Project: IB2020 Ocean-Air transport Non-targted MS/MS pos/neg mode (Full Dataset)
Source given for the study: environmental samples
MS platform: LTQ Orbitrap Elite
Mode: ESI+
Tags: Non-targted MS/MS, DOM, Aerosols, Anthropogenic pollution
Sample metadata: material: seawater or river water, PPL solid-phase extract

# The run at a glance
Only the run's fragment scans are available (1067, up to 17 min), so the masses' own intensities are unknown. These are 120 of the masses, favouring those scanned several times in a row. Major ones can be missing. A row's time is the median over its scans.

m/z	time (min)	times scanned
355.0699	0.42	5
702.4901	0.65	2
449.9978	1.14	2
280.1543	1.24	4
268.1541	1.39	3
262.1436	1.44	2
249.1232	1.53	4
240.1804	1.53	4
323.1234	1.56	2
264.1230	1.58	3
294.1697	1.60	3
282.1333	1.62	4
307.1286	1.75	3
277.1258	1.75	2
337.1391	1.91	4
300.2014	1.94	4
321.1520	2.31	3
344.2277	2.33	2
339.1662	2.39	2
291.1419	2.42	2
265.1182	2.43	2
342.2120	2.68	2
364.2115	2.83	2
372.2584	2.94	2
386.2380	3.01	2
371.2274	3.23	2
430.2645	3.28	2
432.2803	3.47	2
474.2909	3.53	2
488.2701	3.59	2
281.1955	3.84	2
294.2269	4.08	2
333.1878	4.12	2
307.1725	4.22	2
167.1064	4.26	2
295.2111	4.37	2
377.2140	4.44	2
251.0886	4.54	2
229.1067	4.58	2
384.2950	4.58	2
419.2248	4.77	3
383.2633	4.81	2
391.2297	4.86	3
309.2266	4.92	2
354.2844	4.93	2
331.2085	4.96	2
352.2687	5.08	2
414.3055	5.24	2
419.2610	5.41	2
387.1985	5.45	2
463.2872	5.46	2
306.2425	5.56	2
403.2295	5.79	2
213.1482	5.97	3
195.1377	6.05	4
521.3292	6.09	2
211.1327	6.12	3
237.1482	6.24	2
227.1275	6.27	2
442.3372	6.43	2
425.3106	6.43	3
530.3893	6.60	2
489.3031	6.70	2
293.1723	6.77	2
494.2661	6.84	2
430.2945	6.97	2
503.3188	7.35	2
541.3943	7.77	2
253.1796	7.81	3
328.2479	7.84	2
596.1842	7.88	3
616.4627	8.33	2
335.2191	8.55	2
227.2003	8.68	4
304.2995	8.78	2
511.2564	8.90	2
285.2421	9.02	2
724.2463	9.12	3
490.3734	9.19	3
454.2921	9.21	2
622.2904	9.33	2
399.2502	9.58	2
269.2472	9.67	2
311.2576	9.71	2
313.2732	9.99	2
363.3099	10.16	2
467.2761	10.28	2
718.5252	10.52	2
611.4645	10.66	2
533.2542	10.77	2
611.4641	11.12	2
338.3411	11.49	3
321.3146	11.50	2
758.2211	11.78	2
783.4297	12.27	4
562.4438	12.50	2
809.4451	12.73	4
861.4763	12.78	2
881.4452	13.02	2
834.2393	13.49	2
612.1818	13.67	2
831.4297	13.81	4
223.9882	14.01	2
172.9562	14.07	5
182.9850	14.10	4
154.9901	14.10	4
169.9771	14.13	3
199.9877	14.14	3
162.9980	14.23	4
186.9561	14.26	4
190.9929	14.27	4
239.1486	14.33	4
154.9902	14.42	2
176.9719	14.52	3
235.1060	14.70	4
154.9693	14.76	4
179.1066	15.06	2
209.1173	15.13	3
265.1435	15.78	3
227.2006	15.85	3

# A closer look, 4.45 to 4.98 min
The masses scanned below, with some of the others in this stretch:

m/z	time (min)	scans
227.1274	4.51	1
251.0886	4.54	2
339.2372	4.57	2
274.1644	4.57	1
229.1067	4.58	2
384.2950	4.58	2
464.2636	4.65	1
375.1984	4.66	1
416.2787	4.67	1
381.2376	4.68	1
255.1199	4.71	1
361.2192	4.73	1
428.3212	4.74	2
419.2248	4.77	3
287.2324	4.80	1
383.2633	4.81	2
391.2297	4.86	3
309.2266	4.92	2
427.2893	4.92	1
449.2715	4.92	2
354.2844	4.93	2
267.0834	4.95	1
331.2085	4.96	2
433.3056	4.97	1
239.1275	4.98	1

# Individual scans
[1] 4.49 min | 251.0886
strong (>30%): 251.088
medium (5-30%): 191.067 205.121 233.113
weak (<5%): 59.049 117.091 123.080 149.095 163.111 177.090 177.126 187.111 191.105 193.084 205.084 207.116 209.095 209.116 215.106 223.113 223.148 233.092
Ion formula C11H16NaO5+; adduct and structure open. Another ion of the same compound would help confirm this.

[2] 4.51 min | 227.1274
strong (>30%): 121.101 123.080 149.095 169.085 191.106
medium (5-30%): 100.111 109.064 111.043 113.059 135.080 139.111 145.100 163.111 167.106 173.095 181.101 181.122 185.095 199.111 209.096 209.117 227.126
Assigned ions: 191.106 C12H15O2+, 169.085 C9H13O3+, 163.111 C11H15O+, 149.095 C10H13O+, 123.080 C8H11O+, 121.101 C9H13+. C12H19O4+; most likely C12H18O4 as [M+H]+. No structure assigned.

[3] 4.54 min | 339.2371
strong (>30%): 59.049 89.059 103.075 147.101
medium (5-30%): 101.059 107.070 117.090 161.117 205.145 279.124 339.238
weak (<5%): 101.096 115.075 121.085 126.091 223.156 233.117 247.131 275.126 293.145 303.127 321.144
Assigned ions: 103.075 C5H11O2+, 59.049 C3H7O+. C16H35O7+; most likely C16H34O7 as [M+H]+. No structure assigned. Likely class: Organooxygen compounds.

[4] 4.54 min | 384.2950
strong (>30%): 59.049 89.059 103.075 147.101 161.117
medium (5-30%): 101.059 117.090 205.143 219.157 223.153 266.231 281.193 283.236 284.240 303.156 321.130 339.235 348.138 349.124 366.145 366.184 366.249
Peaks explained: 147.101 C7H15O3+, 103.075 C5H11O2+, 89.059 C4H9O2+, 59.049 C3H7O+. C18H42NO7+; most likely C18H38O7 as [M+NH4]+. No structure assigned.

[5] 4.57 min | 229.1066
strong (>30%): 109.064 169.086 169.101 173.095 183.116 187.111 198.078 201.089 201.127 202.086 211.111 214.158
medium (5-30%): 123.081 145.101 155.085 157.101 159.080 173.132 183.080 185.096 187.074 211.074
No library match. No formula scored well. Precursor loses C2H4O2 to 169.086. Low-mass fragments fit 109.064 C7H9O+.

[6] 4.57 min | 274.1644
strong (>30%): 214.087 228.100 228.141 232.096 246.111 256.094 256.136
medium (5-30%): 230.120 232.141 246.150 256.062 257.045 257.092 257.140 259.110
Ion formula C13H24NO5+; adduct and structure open. This scan alone may not settle the call.

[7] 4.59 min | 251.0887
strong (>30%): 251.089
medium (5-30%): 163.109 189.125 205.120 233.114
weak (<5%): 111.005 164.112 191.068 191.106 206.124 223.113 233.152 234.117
Fragment formulas: 163.109 C9H16NaO+, 111.005 C3H4NaO3+. Ion formula probably C11H16NaO5+.

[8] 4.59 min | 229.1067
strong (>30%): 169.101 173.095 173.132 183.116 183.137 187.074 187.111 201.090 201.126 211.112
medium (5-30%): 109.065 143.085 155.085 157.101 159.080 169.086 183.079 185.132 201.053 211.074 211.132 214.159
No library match. No formula scored well. Precursor loses C2H4O2 to 169.086.

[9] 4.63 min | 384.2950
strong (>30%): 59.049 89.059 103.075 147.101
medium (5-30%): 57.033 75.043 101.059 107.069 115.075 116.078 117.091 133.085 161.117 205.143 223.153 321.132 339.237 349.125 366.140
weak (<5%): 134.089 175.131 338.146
Fragments: 147.101 C7H15O3+, 103.075 C5H11O2+, 89.059 C4H9O2+, 59.049 C3H7O+. C18H42NO7+; most likely C18H38O7 as [M+NH4]+. No structure assigned.

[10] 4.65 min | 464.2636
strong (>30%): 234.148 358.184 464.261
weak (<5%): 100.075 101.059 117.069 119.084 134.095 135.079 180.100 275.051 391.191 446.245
Assigned ions: 358.184 C17H28NO7+, 234.148 C14H20NO2+, 100.075 C5H10NO+. Ion formula probably C25H38NO7+.

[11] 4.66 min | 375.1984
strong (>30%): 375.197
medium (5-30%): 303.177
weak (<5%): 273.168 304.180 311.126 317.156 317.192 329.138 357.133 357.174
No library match. Candidate ion formulas, none certain: C22H31O3S+ 0.68; C16H32NaO8+ 0.22. Assuming C22H31O3S+: peaks explained: 317.192 C20H29OS+, 317.156 C19H25O2S+, 303.177 C19H27OS+.

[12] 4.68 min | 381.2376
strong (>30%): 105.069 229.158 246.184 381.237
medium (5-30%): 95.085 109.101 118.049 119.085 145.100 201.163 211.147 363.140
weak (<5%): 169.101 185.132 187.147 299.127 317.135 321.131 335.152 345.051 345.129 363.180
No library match. Candidate ion formulas, none certain: C20H33N2O5+ 0.45. Low-mass fragments fit 119.085 C9H11+, 118.049 C4H8NO3+, 109.101 C8H13+, 105.069 C8H9+, 95.085 C7H11+.

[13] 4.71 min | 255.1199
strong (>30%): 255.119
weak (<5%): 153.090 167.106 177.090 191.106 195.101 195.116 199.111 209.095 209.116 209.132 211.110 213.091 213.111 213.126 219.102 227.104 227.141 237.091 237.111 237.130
Ion formula probably C11H20NaO5+. This spectrum alone may not be enough to confirm it.

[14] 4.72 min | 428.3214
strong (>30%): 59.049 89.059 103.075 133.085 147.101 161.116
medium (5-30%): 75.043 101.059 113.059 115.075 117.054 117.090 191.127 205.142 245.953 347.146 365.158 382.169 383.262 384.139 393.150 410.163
Ion formula probably C20H46NO8+. This spectrum alone may not be enough to confirm it.

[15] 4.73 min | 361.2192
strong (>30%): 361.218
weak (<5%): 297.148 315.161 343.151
Ion formula C16H34NaO7+; adduct and structure open. Another ion of the same compound would help confirm this.

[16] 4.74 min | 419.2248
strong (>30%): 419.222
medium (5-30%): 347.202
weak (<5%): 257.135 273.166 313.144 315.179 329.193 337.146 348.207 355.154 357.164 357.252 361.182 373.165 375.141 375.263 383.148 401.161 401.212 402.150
Peaks explained: 401.212 C18H34NaO8+, 361.182 C15H30NaO8+, 347.202 C15H32NaO7+. Ion formula probably C18H36NaO9+.

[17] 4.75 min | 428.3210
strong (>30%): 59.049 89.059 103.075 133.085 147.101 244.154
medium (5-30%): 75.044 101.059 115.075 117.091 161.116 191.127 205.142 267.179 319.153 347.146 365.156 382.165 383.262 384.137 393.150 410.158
Ion formula probably C20H46NO8+. This spectrum alone may not be enough to confirm it.

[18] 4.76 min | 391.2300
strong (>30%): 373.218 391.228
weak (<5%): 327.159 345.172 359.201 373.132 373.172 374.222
Tentatively OCCN(CCO)c1nc(N(CCO)CCO)nc(N(CCO)CCO)n1 (C15H30N6O6, [M+H]+). This scan alone may not settle the call.
Ranked candidates for C15H30N6O6 [M+H]+:
  OCCN(CCO)c1nc(N(CCO)CCO)nc(N(CCO)CCO)n1 (60%)
  other (40%)

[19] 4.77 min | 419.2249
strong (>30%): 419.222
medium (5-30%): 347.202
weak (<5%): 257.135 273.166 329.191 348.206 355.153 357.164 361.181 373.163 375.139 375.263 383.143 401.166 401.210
Assigned product ions: 361.181 C15H30NaO8+, 347.202 C15H32NaO7+, 273.166 C12H26NaO5+, 257.135 C11H22NaO5+. Ion formula probably C18H36NaO9+.

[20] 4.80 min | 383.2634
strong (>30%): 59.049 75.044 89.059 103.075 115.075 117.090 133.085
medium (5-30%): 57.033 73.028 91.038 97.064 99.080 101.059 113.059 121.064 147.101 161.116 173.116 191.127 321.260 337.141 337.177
Assigned product ions: 133.085 C6H13O3+, 75.044 C3H7O2+. C18H39O8+; most likely C18H38O8 as [M+H]+. No structure assigned.

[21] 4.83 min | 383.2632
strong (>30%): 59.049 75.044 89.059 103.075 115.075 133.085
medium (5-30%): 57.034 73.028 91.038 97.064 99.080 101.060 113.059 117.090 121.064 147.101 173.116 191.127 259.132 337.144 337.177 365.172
Assigned ions: 133.085 C6H13O3+, 103.075 C5H11O2+, 89.059 C4H9O2+, 75.044 C3H7O2+. C18H39O8+; most likely C18H38O8 as [M+H]+. No structure assigned.

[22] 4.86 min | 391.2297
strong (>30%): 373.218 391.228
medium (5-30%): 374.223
Tentatively OCCN(CCO)c1nc(N(CCO)CCO)nc(N(CCO)CCO)n1 (C15H30N6O6, [M+H]+). This scan alone may not settle the call.
Ranked candidates for C15H30N6O6 [M+H]+:
  OCCN(CCO)c1nc(N(CCO)CCO)nc(N(CCO)CCO)n1 (65%)
  other (35%)

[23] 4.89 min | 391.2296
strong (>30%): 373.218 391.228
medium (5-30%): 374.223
[M+H]+ of C15H30N6O6, probably OCCN(CCO)c1nc(N(CCO)CCO)nc(N(CCO)CCO)n1.
Ranked candidates for C15H30N6O6 [M+H]+:
  OCCN(CCO)c1nc(N(CCO)CCO)nc(N(CCO)CCO)n1 (70%)
  other (30%)

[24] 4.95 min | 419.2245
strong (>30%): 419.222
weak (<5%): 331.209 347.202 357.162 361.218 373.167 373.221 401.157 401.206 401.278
Peaks explained: 361.218 C16H34NaO7+, 347.202 C15H32NaO7+. C18H36NaO9+; most likely C18H36O9 as [M+Na]+. No structure assigned.

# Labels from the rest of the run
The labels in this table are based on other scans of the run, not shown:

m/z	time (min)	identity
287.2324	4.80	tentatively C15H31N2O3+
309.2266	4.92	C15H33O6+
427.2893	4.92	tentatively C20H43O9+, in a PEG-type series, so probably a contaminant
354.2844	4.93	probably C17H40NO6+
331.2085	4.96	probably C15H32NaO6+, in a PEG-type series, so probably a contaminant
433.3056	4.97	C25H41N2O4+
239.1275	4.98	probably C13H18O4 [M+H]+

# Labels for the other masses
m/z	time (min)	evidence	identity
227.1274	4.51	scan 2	probably C12H18O4 [M+H]+
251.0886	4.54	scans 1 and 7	probably C11H16NaO5+
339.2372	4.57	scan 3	probably C16H34O7 [M+H]+, in a PEG-type series, so probably a contaminant
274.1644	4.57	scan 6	probably C13H24NO5+
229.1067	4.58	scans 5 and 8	unassigned
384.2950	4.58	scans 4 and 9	probably C18H38O7 [M+NH4]+
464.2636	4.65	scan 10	tentatively C25H38NO7+
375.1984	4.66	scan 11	unassigned
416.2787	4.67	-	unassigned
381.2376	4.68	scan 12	unassigned
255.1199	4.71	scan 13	tentatively C11H20NaO5+
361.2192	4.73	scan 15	probably C16H34NaO7+
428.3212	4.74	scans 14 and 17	tentatively C20H46NO8+
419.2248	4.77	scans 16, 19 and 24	probably C18H36O9 [M+Na]+
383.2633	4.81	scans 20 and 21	probably C18H38O8 [M+H]+, in a PEG-type series, so probably a contaminant
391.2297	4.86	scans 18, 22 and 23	likely OCCN(CCO)c1nc(N(CCO)CCO)nc(N(CCO)CCO)n1, C15H30N6O6 [M+H]+, usually a lab contaminant
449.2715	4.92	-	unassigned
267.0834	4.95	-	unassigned